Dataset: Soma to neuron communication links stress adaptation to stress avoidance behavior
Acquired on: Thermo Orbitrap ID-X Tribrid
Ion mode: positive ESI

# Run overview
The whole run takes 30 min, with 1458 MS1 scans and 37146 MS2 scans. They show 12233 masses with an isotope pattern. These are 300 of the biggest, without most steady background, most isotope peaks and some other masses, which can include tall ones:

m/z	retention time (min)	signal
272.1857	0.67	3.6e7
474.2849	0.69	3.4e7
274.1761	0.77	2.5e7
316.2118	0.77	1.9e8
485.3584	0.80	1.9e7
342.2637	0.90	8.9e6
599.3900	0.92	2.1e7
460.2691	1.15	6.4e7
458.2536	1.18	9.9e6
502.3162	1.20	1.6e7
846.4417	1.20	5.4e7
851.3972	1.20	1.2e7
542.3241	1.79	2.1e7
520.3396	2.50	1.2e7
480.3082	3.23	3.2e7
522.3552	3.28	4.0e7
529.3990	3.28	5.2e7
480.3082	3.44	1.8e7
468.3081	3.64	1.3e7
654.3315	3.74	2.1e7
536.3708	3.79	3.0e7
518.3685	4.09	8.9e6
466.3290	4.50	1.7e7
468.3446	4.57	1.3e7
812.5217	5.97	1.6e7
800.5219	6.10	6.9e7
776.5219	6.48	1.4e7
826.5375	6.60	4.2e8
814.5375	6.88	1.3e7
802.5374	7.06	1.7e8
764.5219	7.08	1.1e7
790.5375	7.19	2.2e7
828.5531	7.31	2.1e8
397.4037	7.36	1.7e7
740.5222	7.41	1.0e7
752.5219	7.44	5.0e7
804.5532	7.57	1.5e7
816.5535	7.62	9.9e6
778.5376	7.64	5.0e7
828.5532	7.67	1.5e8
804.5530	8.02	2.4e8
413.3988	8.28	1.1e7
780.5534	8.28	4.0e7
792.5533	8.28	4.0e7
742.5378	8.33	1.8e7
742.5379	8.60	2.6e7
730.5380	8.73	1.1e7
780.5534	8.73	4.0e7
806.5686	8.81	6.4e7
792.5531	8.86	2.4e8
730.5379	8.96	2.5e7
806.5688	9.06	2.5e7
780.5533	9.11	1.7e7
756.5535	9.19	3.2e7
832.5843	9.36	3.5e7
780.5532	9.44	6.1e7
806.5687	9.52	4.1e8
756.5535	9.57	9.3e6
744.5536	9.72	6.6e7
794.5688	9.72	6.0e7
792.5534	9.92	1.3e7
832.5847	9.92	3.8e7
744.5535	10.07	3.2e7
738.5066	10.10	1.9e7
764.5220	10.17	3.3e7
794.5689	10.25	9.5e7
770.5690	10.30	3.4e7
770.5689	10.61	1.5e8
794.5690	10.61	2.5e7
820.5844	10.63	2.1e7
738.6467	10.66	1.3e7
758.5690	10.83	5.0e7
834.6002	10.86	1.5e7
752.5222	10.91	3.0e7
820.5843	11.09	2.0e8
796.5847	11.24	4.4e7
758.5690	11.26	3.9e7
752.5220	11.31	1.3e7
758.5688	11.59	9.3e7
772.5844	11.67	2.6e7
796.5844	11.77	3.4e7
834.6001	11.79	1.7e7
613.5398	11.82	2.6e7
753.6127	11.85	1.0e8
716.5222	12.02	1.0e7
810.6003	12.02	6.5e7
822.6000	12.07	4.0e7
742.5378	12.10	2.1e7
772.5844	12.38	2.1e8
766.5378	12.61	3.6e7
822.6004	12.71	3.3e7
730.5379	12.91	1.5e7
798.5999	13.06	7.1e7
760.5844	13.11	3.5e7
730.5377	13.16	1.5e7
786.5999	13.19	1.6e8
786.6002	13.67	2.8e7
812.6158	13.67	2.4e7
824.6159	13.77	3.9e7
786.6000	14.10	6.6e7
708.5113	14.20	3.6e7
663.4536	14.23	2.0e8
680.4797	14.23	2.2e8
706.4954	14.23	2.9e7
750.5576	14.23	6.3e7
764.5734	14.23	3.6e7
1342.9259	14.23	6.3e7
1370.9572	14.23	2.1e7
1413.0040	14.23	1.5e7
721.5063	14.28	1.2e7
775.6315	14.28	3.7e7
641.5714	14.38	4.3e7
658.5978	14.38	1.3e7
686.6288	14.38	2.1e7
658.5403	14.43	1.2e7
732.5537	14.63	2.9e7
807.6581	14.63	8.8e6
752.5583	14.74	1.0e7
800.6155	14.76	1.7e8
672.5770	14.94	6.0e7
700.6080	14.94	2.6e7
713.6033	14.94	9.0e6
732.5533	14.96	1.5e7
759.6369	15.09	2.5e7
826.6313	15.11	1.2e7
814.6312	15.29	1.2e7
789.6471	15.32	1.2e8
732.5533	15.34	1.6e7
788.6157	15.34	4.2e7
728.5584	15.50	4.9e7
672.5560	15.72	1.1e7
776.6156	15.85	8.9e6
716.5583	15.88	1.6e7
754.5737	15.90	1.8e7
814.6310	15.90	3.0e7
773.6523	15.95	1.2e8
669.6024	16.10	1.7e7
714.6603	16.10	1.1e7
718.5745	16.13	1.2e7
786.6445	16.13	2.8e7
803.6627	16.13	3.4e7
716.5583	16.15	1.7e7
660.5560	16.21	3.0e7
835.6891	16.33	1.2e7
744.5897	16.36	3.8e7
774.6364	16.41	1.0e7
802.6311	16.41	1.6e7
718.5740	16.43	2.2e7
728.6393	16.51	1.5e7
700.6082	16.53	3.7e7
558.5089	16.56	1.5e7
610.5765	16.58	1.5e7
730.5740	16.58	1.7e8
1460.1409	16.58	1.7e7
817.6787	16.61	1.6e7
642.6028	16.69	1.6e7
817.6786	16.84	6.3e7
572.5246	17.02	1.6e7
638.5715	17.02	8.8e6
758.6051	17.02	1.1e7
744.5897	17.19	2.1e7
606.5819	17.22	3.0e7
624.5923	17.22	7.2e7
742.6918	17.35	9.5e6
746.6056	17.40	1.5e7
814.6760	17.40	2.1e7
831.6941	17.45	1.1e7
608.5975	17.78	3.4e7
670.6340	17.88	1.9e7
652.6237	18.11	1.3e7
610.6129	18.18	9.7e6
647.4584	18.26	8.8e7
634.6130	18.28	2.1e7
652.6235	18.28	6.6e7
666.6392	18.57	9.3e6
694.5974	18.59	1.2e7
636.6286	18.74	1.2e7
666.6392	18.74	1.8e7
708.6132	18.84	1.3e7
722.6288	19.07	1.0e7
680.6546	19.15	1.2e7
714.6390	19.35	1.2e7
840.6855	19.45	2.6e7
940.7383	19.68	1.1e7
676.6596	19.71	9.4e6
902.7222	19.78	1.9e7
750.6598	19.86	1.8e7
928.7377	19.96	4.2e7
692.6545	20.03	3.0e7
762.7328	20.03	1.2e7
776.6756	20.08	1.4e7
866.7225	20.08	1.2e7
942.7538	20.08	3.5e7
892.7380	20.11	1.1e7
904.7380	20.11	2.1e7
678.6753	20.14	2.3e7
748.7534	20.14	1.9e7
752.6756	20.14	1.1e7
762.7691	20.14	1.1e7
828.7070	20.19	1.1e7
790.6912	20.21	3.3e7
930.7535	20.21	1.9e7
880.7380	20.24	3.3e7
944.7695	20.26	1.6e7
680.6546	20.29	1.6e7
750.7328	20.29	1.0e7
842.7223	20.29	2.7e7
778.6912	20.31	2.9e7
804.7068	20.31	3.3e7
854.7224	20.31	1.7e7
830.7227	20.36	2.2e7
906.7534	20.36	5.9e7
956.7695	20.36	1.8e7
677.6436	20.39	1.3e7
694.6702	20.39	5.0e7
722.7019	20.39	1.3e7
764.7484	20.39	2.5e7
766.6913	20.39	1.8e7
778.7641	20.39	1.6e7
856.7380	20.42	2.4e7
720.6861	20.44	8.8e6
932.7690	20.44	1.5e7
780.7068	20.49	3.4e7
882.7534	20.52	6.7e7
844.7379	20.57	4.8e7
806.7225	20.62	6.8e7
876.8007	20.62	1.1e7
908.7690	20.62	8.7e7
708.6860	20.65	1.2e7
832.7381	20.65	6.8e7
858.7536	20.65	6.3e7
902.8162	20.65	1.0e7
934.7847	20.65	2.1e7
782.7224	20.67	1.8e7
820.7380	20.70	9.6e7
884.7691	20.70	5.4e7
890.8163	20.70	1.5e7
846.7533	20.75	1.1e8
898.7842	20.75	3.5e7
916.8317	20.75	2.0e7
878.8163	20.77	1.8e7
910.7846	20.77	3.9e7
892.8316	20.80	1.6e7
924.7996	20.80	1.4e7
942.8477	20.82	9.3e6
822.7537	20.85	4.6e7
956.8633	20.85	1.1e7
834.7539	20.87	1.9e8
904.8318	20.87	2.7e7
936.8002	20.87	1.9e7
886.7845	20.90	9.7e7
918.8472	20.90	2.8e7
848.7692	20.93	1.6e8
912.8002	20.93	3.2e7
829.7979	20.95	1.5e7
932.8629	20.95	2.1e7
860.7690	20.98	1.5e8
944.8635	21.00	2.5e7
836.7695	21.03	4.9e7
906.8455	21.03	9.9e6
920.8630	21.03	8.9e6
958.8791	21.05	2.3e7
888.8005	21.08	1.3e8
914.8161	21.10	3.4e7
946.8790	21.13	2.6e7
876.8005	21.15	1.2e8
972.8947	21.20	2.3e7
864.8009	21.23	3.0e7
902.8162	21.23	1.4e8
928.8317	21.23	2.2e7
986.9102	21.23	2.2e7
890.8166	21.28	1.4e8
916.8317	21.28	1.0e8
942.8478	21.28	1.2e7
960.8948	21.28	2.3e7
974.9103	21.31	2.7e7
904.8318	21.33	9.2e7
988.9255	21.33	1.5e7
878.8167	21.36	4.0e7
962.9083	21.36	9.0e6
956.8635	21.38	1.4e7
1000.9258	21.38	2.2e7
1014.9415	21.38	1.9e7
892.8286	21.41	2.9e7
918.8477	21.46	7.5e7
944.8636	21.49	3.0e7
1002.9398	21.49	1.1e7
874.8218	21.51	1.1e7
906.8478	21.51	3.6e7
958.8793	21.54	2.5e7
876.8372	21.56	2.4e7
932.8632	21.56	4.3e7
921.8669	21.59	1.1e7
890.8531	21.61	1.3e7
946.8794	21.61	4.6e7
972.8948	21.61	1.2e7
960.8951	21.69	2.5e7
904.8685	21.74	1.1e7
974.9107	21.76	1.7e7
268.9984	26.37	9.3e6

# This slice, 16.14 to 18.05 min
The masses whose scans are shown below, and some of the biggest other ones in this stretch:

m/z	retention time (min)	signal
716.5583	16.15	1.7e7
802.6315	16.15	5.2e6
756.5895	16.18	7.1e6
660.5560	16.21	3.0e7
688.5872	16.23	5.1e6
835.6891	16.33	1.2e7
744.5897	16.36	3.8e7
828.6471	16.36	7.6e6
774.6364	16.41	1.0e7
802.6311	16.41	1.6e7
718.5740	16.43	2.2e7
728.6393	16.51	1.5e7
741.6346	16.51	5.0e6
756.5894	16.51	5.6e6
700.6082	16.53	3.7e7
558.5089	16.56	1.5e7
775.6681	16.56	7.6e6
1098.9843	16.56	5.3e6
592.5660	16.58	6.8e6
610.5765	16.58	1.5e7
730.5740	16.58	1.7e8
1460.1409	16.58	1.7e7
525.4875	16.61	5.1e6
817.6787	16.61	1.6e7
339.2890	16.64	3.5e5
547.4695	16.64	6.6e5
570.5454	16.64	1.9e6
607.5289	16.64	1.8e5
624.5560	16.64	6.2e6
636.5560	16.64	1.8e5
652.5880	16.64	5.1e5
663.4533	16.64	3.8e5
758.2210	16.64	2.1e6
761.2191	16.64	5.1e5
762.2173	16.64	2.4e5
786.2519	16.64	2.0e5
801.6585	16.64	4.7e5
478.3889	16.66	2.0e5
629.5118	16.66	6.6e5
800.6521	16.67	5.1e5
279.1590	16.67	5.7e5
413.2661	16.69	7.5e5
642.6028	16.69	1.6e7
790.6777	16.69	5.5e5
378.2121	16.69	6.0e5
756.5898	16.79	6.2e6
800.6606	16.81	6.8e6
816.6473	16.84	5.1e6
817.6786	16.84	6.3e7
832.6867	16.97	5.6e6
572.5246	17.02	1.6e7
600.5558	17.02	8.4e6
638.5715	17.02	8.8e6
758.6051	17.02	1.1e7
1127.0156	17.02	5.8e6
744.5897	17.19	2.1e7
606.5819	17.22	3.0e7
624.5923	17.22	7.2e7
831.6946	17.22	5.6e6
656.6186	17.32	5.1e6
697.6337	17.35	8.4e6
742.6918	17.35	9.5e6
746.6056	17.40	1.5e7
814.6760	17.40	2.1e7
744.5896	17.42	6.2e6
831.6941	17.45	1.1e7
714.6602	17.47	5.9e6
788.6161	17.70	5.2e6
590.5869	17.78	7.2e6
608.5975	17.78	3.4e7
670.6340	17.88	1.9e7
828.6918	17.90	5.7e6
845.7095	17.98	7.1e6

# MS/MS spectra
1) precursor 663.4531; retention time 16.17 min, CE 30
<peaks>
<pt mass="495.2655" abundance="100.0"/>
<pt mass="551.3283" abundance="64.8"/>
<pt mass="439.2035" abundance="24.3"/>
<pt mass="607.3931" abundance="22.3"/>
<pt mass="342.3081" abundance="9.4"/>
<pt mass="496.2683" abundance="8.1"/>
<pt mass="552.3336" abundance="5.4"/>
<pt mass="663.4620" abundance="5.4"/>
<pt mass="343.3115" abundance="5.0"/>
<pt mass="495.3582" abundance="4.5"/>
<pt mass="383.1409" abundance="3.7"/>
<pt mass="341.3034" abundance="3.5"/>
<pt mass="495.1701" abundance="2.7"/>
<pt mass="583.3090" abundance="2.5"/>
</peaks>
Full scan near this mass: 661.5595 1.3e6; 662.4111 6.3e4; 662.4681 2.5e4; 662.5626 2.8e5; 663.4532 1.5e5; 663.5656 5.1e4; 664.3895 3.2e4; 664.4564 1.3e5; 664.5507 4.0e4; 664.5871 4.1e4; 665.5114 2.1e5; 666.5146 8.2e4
Putatively Tris(2,4-di-tert-butylphenyl)phosphate (C42H63O4P, [M+H]+): c1c(C(C)(C)C)ccc(OP(=O)(Oc2ccc(C(C)(C)C)cc2C(C)(C)C)Oc2ccc(C(C)(C)C)cc2C(C)(C)C)c1C(C)(C)C. Compound class: Organic acids and derivatives / Organic phosphoric acids and derivatives.
Peak assignments: 551.3283: C34H48O4P+ | 495.2655: C30H40O4P+ | 439.2035: C26H32O4P+ | 383.1409: C22H24O4P+

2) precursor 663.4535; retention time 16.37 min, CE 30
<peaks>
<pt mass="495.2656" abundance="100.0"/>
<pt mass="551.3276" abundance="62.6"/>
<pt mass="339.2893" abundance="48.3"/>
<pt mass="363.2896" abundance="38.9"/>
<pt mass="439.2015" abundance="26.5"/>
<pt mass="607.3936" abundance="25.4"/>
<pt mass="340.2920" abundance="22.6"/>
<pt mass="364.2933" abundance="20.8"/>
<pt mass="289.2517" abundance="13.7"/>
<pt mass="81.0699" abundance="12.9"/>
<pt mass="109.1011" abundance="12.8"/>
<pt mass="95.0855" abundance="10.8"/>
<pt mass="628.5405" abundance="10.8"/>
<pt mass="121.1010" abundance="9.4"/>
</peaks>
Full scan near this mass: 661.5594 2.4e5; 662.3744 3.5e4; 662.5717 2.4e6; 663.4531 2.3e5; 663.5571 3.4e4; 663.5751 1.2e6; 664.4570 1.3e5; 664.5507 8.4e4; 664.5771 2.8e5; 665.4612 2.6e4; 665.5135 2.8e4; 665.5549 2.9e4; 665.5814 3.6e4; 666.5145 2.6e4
Likely formula C42H63O4P ([M+H]+, ion C42H64O4P+). Estimated probability 0.98.
Structure candidates for C42H63O4P [M+H]+, most likely first: Tris(2,4-di-tert-butylphenyl)phosphate, CC(C)(C)c1ccc(OP(=O)(Oc2ccc(C(C)(C)C)cc2C(C)(C)C)Oc2ccc(C(C)(C)C)cc2C(C)(C)C)c(C(C)(C)C)c1: 0.28 | tris(3,5-ditert-butylphenyl) phosphate, CC(C)(C)c1cc(OP(=O)(Oc2cc(C(C)(C)C)cc(C(C)(C)C)c2)Oc2cc(C(C)(C)C)cc(C(C)(C)C)c2)cc(C(C)(C)C)c1: 0.04 | tris(2,5-ditert-butylphenyl) phosphate, CC(C)(C)c1ccc(C(C)(C)C)c(OP(=O)(Oc2cc(C(C)(C)C)ccc2C(C)(C)C)Oc2cc(C(C)(C)C)ccc2C(C)(C)C)c1: 0.03 | none of these: 0.65
Peak assignments: 551.3276: C34H48O4P+ | 495.2656: C30H40O4P+ | 439.2015: C26H32O4P+ | 289.2517: C20H33O+ | 121.1010: C9H13+ | 109.1011: C8H13+ | 95.0855: C7H11+ | 81.0699: C6H9+

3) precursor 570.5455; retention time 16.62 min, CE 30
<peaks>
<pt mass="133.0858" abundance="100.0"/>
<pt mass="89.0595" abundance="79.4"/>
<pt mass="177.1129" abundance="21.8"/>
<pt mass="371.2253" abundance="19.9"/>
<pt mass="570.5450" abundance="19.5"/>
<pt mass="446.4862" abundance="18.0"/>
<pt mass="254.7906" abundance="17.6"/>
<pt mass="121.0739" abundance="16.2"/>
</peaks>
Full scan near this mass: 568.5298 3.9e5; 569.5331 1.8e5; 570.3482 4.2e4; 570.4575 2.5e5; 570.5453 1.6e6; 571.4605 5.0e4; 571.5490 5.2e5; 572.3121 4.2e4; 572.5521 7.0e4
Ion formula probably C35H72NO4+. This scan alone may not settle the call. Estimated probability 0.77.

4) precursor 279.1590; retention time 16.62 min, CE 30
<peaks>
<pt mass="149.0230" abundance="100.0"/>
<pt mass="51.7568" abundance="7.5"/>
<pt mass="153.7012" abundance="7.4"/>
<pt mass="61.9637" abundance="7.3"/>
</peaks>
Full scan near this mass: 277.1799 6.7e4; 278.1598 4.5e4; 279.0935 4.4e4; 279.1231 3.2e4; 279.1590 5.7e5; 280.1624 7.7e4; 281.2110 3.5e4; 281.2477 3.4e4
Likely formula C16H22O4 ([M+H]+, ion C16H23O4+). Estimated probability 0.74. Likely class: Benzene and substituted derivatives. This scan alone may not settle the call.
Structure candidates for C16H22O4 [M+H]+, most likely first: Dibutyl phthalate, CCCCOC(=O)c1ccccc1C(=O)OCCCC: 0.23 | Octyl hydrogen phthalate, CCCCCCCCOC(=O)c1ccccc1C(=O)O: 0.05 | Diisobutyl phthalate, CC(C)COC(=O)c1ccccc1C(=O)OCC(C)C: 0.05 | none of these: 0.67
Peak assignments: 149.0230: C8H5O3+

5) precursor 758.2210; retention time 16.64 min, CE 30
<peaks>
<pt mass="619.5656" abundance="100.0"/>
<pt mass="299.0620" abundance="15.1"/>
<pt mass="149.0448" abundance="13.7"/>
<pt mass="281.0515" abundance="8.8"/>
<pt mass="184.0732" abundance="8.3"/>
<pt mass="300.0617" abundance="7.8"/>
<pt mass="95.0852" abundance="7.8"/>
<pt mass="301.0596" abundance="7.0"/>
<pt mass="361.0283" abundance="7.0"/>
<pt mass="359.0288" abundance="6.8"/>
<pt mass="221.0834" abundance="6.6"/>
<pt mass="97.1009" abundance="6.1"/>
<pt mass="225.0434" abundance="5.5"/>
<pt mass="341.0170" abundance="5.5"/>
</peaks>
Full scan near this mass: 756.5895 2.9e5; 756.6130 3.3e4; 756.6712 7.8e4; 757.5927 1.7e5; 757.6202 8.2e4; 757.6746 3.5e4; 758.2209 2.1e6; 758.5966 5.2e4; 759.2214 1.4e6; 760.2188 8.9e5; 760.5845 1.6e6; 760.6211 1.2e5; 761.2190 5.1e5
Likely siloxane background ion. This scan alone may not settle the call. Estimated probability 0.93.

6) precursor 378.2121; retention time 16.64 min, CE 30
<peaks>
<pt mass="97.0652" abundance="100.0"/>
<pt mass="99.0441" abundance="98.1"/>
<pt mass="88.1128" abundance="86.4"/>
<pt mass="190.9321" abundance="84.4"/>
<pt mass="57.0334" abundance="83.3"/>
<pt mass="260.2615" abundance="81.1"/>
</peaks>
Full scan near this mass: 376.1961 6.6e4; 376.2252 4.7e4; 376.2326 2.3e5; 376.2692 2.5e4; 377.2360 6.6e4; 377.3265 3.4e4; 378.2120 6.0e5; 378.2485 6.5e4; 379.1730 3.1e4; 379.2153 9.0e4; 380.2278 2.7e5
The ion is C17H32NO8+. This scan alone may not settle the call. Estimated probability 0.91.
Peak assignments: 99.0441: C5H7O2+ | 97.0652: C6H9O+ | 57.0334: C3H5O+

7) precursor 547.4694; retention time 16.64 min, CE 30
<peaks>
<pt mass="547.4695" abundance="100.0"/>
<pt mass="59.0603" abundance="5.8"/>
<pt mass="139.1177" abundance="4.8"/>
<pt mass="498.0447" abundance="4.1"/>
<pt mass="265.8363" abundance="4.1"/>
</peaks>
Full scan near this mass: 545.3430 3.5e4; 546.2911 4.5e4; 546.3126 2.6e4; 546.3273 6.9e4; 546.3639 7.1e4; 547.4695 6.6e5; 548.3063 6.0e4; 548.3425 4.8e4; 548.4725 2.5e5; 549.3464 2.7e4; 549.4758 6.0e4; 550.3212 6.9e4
The ion is C33H64NaO4+. Another ion of the same compound would help confirm this.

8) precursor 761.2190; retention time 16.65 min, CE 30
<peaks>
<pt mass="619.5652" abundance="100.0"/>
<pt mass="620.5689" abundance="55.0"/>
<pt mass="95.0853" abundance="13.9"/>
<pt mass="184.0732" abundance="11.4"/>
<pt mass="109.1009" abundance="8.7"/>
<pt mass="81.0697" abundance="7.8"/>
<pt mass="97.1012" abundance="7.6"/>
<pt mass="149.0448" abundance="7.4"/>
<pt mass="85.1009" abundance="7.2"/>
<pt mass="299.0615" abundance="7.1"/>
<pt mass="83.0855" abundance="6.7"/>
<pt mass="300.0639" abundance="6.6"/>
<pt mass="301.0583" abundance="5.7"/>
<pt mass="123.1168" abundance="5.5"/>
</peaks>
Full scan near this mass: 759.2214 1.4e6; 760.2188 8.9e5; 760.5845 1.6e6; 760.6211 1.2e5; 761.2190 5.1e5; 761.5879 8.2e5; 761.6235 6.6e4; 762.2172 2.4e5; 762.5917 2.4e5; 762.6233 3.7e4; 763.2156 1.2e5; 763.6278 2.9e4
Small ions: 123.1168 C9H15+, 109.1009 C8H13+, 97.1012 C7H13+, 95.0853 C7H11+, 85.1009 C6H13+, 83.0855 C6H11+, 81.0697 C6H9+. The spectrum may be mixed.

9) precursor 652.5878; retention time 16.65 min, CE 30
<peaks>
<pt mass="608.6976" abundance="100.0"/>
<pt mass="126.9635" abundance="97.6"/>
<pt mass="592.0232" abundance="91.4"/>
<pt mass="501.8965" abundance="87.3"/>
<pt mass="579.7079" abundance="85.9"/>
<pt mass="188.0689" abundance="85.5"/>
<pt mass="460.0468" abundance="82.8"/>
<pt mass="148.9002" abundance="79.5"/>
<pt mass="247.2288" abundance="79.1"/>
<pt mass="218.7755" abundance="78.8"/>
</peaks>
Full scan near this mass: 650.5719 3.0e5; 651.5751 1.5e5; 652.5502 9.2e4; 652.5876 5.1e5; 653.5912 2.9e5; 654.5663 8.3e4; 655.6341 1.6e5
Likely inorganic or metal-containing ion. Estimated probability 0.65.

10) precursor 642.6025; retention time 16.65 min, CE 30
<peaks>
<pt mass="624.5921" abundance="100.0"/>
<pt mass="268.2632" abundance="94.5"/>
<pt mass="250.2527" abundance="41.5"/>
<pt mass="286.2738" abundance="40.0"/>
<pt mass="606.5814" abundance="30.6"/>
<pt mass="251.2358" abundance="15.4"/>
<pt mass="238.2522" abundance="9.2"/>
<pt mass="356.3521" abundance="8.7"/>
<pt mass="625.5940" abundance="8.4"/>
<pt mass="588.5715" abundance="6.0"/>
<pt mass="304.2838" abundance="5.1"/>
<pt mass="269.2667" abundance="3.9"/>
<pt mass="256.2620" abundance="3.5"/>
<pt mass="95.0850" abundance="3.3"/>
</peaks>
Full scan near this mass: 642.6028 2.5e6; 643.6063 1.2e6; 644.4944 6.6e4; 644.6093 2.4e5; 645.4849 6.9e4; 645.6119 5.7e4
Lipid Cer 39:0;O4 (C39H79NO5, [M+H]+); chains and positions are not fixed. Estimated probability 0.99.
Peak assignments: 624.5921: C39H78NO4+ (H2O lost) | 606.5814: C39H76NO3+ (2 H2O lost) | 588.5715: C39H74NO2+ (3 H2O lost) | 356.3521: C22H46NO2+ | 304.2838: C17H38NO3+ | 286.2738: C17H36NO2+ | 268.2632: C17H34NO+ | 251.2358: C17H31O+ | 250.2527: C17H32N+ | 238.2522: C16H32N+

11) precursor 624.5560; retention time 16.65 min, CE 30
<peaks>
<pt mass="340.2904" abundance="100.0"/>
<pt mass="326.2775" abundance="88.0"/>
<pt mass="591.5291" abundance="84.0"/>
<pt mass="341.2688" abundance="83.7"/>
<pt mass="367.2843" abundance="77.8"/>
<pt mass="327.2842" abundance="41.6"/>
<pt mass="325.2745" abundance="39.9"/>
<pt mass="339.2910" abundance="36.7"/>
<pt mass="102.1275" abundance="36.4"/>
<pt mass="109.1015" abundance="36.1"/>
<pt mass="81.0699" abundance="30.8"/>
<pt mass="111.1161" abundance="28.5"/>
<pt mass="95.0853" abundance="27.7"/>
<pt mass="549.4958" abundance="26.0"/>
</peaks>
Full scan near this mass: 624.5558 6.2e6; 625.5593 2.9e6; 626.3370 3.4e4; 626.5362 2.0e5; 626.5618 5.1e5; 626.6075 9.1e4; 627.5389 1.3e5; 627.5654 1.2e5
The ion is C38H74NO5+.

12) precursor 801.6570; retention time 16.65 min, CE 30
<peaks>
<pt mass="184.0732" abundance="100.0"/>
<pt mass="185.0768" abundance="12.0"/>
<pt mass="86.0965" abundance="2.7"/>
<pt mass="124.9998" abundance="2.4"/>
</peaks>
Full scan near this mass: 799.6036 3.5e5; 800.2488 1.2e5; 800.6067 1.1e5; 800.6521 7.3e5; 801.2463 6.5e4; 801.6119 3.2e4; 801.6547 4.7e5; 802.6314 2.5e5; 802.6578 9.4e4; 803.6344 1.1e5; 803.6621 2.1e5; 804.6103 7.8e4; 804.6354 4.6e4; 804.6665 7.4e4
Likely the lipid PC O-38:2 (C46H90NO7P, [M+H]+). What was isolated is the M+1 isotope of that ion. Estimated probability 0.83.

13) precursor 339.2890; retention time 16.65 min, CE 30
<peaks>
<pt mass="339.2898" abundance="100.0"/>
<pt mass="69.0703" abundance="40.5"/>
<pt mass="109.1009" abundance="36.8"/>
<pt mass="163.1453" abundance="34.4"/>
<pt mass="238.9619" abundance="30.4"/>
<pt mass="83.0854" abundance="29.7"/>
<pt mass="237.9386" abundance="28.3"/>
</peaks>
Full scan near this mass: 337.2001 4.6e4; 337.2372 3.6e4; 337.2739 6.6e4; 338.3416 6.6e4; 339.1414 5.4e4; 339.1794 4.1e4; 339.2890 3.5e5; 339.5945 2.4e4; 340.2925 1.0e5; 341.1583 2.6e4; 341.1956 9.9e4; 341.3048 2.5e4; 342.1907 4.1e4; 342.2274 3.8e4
The ion is C21H39O3+. This scan alone may not settle the call. Estimated probability 0.98.
Peak assignments: 339.2898: precursor | 109.1009: C8H13+ | 83.0854: C6H11+ | 69.0703: C5H9+

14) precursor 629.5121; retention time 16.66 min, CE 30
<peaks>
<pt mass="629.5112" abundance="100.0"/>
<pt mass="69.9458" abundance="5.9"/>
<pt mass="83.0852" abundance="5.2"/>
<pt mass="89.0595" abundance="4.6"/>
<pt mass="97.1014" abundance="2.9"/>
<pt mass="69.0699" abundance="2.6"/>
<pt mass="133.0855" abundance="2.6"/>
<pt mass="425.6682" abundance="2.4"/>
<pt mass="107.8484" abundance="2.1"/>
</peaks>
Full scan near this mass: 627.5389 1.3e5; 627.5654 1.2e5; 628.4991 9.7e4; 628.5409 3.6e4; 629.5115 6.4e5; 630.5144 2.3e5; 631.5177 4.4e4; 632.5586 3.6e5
Ion formula probably C38H70NaO5+. Another ion of the same compound would help confirm this. Estimated probability 0.82.
Peak assignments: 629.5112: precursor | 97.1014: C7H13+ | 83.0852: C6H11+ | 69.0699: C5H9+

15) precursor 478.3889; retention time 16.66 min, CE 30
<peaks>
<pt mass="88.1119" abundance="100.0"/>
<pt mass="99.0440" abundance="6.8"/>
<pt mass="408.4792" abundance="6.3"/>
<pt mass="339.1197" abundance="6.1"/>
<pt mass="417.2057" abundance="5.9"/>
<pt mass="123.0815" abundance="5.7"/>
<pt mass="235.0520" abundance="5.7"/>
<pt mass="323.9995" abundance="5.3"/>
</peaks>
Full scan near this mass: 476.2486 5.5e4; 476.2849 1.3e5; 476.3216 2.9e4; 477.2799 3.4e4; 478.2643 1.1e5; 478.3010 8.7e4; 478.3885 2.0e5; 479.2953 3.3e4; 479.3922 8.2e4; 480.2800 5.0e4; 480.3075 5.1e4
Ion formula probably C29H52NO4+. Estimated probability 0.65. The spectrum may be mixed.
Peak assignments: 99.0440: C5H7O2+ | 88.1119: C5H14N+

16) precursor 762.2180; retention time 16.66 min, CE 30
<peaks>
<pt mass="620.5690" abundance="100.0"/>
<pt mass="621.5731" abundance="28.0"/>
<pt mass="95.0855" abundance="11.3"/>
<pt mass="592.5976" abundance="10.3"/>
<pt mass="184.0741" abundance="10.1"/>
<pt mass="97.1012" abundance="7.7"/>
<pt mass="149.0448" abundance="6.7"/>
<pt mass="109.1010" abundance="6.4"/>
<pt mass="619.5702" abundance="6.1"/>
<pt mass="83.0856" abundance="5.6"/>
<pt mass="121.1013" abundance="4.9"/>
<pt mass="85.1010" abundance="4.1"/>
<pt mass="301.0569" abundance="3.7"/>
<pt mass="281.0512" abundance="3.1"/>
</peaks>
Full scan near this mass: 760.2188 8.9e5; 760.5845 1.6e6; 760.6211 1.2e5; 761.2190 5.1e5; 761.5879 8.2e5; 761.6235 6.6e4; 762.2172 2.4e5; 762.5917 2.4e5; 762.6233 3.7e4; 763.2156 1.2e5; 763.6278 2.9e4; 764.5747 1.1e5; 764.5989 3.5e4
Small ions: 109.1010 C8H13+, 97.1012 C7H13+, 95.0855 C7H11+, 83.0856 C6H11+. The spectrum may be mixed.

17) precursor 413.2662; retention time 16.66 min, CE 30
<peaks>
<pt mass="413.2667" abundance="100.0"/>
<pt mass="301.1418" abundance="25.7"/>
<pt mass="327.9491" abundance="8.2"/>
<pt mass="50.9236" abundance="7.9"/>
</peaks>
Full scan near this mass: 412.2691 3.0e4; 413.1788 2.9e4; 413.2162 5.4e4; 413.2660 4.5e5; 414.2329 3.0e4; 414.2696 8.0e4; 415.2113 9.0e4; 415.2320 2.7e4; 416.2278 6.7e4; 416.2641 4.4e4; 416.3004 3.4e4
The ion is C24H38NaO4+. This scan alone may not settle the call.

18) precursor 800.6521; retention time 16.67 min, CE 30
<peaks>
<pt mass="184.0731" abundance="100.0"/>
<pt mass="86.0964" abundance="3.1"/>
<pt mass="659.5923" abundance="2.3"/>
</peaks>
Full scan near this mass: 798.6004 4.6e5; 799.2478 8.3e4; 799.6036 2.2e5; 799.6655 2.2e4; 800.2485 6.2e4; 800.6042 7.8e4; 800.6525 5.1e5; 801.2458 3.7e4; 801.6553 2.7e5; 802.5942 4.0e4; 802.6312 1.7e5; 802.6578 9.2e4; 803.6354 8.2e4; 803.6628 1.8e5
[M+H]+ of PC O-38:2, C46H90NO7P (rule-based lipid annotation).
Peak assignments: 184.0731: C5H15NO4P+

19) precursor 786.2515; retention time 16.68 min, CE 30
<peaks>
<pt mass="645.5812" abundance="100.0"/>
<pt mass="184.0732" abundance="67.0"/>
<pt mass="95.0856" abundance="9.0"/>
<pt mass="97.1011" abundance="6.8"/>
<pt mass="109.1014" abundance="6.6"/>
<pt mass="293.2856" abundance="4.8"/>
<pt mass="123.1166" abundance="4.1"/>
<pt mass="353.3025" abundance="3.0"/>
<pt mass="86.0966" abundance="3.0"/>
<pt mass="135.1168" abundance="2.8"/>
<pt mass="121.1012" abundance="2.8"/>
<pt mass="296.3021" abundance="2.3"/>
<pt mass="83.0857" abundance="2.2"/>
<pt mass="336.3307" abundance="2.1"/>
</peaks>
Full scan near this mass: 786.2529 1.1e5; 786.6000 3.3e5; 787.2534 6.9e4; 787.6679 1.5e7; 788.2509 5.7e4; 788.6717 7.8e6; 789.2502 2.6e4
Small ions: 109.1014 C8H13+, 97.1011 C7H13+, 95.0856 C7H11+. The spectrum may be mixed.

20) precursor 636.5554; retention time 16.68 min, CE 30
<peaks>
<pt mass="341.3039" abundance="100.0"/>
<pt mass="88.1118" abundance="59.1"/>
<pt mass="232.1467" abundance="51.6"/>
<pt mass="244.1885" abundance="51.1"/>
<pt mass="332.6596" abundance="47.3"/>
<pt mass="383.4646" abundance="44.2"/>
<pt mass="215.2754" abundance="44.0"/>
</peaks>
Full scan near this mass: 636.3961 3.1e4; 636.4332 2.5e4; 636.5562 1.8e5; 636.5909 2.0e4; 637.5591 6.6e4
Ion formula probably C39H74NO5+.

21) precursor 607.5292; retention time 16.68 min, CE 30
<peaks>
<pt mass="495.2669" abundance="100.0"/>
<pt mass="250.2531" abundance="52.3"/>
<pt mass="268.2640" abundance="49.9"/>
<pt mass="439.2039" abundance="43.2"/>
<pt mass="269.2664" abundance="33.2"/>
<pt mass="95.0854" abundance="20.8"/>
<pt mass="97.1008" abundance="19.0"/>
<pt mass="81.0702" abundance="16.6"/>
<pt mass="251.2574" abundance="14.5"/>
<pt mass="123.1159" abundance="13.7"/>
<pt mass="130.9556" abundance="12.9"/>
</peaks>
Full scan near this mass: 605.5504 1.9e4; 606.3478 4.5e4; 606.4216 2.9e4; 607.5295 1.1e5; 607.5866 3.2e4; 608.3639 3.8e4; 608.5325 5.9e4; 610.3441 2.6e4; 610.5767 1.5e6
Elutes with scan 14, and the two masses fit one molecule, C38H70O5, as [M+Na]+ there and [M+H]+ here. The ion is then C38H71O5+.

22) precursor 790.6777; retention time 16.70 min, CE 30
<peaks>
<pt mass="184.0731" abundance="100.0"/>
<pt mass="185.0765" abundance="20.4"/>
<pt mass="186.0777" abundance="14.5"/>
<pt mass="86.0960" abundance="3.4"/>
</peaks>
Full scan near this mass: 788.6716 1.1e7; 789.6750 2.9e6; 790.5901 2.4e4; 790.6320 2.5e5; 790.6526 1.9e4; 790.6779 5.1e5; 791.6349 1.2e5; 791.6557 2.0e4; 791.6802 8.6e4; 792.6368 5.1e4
Ion formula probably C44H93N3O6P+. Another ion of the same compound would help confirm this. Estimated probability 0.77.
Peak assignments: 184.0731: C5H15NO4P+

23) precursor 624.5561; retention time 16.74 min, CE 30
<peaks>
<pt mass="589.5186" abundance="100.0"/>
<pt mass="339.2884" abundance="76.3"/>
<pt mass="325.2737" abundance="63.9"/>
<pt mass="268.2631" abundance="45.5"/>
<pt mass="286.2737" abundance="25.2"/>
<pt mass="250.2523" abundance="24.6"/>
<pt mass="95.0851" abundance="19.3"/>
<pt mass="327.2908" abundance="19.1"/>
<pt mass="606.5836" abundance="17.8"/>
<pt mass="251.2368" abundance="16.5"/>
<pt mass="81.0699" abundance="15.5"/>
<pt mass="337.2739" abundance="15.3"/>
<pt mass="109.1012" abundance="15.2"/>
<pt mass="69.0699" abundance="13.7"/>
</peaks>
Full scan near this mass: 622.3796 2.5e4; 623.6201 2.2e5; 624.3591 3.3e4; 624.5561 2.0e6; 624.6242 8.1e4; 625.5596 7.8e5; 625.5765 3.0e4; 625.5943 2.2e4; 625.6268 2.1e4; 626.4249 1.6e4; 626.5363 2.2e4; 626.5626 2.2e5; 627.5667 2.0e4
Elutes with scan 14, and together they fit one molecule, C38H70O5, as [M+Na]+ there and [M+NH4]+ here. So this ion is probably C38H74NO5+.
Peak assignments: 589.5186: C38H69O4+ (H2O + NH3 lost) | 339.2884: C21H39O3+ | 337.2739: C21H37O3+ | 327.2908: C23H37N+• | 325.2737: C20H37O3+ | 286.2737: C17H36NO2+ | 268.2631: C17H34NO+ | 251.2368: C17H31O+ | 250.2523: C17H32N+ | 109.1012: C8H13+ | 95.0851: C7H11+ | 81.0699: C6H9+ | 69.0699: C5H9+

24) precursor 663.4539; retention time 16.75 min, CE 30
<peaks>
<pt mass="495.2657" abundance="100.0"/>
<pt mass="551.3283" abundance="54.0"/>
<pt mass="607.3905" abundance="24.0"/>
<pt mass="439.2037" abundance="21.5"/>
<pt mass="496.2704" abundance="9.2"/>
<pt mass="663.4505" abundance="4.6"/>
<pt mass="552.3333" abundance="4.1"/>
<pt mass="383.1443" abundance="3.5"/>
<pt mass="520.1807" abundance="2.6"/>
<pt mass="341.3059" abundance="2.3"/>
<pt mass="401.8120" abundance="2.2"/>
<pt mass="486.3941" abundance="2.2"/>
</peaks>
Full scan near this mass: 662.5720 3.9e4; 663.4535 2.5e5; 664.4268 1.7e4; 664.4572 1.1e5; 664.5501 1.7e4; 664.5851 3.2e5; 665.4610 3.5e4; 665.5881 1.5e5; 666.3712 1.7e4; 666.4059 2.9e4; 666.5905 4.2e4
Putatively Tris(2,4-di-tert-butylphenyl)phosphate (C42H63O4P, [M+H]+): c1c(C(C)(C)C)ccc(OP(=O)(Oc2ccc(C(C)(C)C)cc2C(C)(C)C)Oc2ccc(C(C)(C)C)cc2C(C)(C)C)c1C(C)(C)C. Belongs to Organic acids and derivatives / Organic phosphoric acids and derivatives.
Peak assignments: 663.4505: precursor | 607.3905: C38H56O4P+ (C4H8 lost) | 551.3283: C34H48O4P+ | 495.2657: C30H40O4P+

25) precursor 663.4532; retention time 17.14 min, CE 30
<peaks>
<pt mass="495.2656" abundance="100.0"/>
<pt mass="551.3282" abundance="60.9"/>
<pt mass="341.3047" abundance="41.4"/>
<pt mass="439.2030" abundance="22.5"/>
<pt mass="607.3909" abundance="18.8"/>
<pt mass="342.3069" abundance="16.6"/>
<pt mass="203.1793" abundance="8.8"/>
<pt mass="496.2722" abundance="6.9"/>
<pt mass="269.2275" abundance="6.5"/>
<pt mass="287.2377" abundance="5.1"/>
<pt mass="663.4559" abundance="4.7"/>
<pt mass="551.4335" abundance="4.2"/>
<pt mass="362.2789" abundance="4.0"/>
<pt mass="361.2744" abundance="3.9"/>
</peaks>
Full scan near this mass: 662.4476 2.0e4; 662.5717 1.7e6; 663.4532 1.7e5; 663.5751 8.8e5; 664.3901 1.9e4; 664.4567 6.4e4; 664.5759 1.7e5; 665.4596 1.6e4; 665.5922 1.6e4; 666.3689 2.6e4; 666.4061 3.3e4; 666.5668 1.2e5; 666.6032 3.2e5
[M+H]+ of C42H63O4P, probably Tris(2,4-di-tert-butylphenyl)phosphate, CC(C)(C)c1ccc(OP(=O)(Oc2ccc(C(C)(C)C)cc2C(C)(C)C)Oc2ccc(C(C)(C)C)cc2C(C)(C)C)c(C(C)(C)C)c1. Estimated probability 0.75. The spectrum may be mixed.
Structure candidates for C42H63O4P [M+H]+, most likely first: Tris(2,4-di-tert-butylphenyl)phosphate, CC(C)(C)c1ccc(OP(=O)(Oc2ccc(C(C)(C)C)cc2C(C)(C)C)Oc2ccc(C(C)(C)C)cc2C(C)(C)C)c(C(C)(C)C)c1: 0.75 | tris(3,5-ditert-butylphenyl) phosphate, CC(C)(C)c1cc(OP(=O)(Oc2cc(C(C)(C)C)cc(C(C)(C)C)c2)Oc2cc(C(C)(C)C)cc(C(C)(C)C)c2)cc(C(C)(C)C)c1: 0.04 | none of these: 0.21
Peak assignments: 663.4559: precursor | 607.3909: C38H56O4P+ (C4H8 lost) | 551.3282: C34H48O4P+ | 495.2656: C30H40O4P+ | 439.2030: C26H32O4P+ | 203.1793: C15H23+

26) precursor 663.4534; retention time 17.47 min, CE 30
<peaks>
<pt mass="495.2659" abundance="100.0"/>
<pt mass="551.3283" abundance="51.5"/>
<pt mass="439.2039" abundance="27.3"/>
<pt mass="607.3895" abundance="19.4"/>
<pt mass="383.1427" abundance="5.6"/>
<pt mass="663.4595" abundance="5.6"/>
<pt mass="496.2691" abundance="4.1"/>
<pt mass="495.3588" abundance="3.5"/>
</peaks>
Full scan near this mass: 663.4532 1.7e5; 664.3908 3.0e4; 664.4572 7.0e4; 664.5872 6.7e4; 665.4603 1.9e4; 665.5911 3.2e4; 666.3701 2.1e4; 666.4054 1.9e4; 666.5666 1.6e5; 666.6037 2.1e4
[M+H]+ of Tris(2,4-di-tert-butylphenyl)phosphate (C42H63O4P); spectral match. CC(C)(C)c1ccc(OP(=O)(Oc2ccc(C(C)(C)C)cc2C(C)(C)C)Oc2ccc(C(C)(C)C)cc2C(C)(C)C)c(C(C)(C)C)c1. Class: Organic acids and derivatives / Organic phosphoric acids and derivatives.
Peak assignments: 663.4595: precursor | 607.3895: C38H56O4P+ (C4H8 lost) | 551.3283: C34H48O4P+ | 495.2659: C30H40O4P+

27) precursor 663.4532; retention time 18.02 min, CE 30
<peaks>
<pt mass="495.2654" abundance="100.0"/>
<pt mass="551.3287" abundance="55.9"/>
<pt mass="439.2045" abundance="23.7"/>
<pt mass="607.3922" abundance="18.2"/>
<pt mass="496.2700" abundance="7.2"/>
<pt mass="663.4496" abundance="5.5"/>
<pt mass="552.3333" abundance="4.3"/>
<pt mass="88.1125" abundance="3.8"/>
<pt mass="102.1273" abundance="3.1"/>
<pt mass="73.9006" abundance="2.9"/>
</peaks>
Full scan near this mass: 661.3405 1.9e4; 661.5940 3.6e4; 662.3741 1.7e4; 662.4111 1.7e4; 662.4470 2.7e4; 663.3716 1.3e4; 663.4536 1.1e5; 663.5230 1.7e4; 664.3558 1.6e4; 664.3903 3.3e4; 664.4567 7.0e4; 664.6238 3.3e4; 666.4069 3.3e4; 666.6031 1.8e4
[M+H]+ of C42H63O4P, probably Tris(2,4-di-tert-butylphenyl)phosphate, CC(C)(C)c1ccc(OP(=O)(Oc2ccc(C(C)(C)C)cc2C(C)(C)C)Oc2ccc(C(C)(C)C)cc2C(C)(C)C)c(C(C)(C)C)c1. Estimated probability 0.82. Likely class: Organic phosphoric acids and derivatives.
Structure candidates for C42H63O4P [M+H]+, most likely first: Tris(2,4-di-tert-butylphenyl)phosphate, CC(C)(C)c1ccc(OP(=O)(Oc2ccc(C(C)(C)C)cc2C(C)(C)C)Oc2ccc(C(C)(C)C)cc2C(C)(C)C)c(C(C)(C)C)c1: 0.82 | none of these: 0.18
Peak assignments: 663.4496: precursor | 551.3287: C34H48O4P+ | 495.2654: C30H40O4P+

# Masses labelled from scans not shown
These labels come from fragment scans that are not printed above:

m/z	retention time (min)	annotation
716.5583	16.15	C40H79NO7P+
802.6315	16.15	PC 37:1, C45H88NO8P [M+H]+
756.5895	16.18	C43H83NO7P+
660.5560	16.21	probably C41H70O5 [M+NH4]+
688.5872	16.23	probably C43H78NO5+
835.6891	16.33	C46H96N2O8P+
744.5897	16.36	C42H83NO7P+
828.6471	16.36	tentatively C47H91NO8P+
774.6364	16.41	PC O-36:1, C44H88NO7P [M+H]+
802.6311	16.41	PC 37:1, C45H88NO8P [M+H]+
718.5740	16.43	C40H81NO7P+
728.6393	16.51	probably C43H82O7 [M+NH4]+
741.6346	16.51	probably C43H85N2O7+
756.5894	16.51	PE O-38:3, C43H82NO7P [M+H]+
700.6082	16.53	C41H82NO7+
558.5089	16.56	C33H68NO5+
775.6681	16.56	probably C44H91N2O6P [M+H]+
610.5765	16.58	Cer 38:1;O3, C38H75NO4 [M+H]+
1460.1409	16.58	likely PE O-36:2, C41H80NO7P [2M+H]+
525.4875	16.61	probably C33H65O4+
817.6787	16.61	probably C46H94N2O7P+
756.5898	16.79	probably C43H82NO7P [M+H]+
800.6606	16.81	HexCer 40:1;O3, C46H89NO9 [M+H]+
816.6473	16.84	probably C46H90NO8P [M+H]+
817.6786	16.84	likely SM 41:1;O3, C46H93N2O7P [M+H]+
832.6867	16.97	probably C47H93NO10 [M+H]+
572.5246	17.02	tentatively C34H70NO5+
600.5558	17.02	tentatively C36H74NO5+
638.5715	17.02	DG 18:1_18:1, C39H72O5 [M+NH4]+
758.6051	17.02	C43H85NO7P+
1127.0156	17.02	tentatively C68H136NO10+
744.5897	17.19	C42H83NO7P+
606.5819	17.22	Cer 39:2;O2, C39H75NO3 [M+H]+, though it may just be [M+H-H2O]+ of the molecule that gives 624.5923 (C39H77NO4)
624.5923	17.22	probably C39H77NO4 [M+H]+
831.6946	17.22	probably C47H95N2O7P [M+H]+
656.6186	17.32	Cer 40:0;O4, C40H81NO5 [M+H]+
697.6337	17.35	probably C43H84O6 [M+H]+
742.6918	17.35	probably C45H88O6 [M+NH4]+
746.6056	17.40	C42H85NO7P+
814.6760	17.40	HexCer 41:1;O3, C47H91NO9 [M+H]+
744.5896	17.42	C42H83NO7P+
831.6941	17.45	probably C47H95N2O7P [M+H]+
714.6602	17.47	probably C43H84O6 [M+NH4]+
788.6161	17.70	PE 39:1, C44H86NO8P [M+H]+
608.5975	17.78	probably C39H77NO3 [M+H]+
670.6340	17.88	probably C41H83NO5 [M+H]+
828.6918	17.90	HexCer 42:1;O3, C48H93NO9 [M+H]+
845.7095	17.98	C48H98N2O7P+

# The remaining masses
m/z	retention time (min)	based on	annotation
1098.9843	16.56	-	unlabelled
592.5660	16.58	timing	probably [M+H-H2O]+ of the molecule that gives 610.5765 (Cer 38:1;O3)
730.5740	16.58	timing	probably [M+H]+ of the molecule that gives 1460.1409 (likely PE O-36:2)
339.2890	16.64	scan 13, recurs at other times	probably C21H39O3+ (perhaps background, or a peak's tail)
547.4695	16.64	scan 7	probably C33H64NaO4+
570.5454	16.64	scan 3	tentatively C35H72NO4+
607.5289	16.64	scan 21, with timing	probably [M+H]+ of the molecule that gives 629.5118 (tentatively C38H70O5)
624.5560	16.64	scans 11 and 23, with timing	probably [M+NH4]+ of the molecule that gives 629.5118 (tentatively C38H70O5)
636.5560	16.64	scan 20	tentatively C39H74NO5+
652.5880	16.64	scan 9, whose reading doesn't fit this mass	unlabelled
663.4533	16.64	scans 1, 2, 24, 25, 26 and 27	putatively Tris(2,4-di-tert-butylphenyl)phosphate, C42H63O4P [M+H]+, usually a lab contaminant
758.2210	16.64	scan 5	probably a siloxane background ion
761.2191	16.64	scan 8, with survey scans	probably an isotope peak of 758.2210
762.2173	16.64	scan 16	unlabelled
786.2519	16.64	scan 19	unlabelled
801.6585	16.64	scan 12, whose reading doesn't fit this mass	unlabelled
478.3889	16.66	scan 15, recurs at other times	tentatively C29H52NO4+ (the spectrum may be mixed) (perhaps background, or a peak's tail)
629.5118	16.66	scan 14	tentatively C38H70NaO5+, which with 607.5289 and 624.5560 fits [M+Na]+ of C38H70O5
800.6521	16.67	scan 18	PC O-38:2, C46H90NO7P [M+H]+
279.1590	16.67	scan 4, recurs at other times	probably C16H22O4 [M+H]+ (perhaps background, or a peak's tail)
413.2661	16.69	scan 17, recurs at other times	probably C24H38NaO4+ (perhaps background, or a peak's tail)
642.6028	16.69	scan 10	Cer 39:0;O4, C39H79NO5 [M+H]+
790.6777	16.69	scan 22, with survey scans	probably an isotope peak of 787.6682, and not the ion that its scan alone suggests
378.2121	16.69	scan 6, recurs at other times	probably C17H32NO8+ (perhaps background, or a peak's tail)
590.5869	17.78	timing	probably [M+H-H2O]+ of the molecule that gives 608.5975 (C39H77NO3)

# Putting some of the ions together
- At 16.58 min, 2 masses probably come from one molecule, Cer 38:1;O3 (C38H75NO4): 610.5765 [M+H]+ and 592.5660 [M+H-H2O]+.
- At 16.58 min, 2 masses probably come from one molecule, likely PE O-36:2 (C41H80NO7P): 1460.1409 [2M+H]+ and 730.5740 [M+H]+.
- At 16.66 min, 3 masses probably come from one molecule, C38H70O5: 629.5118 [M+Na]+, 607.5289 [M+H]+ and 624.5560 [M+NH4]+.
- At 17.78 min, 2 masses probably come from one molecule, C39H77NO3: 608.5975 [M+H]+ and 590.5869 [M+H-H2O]+.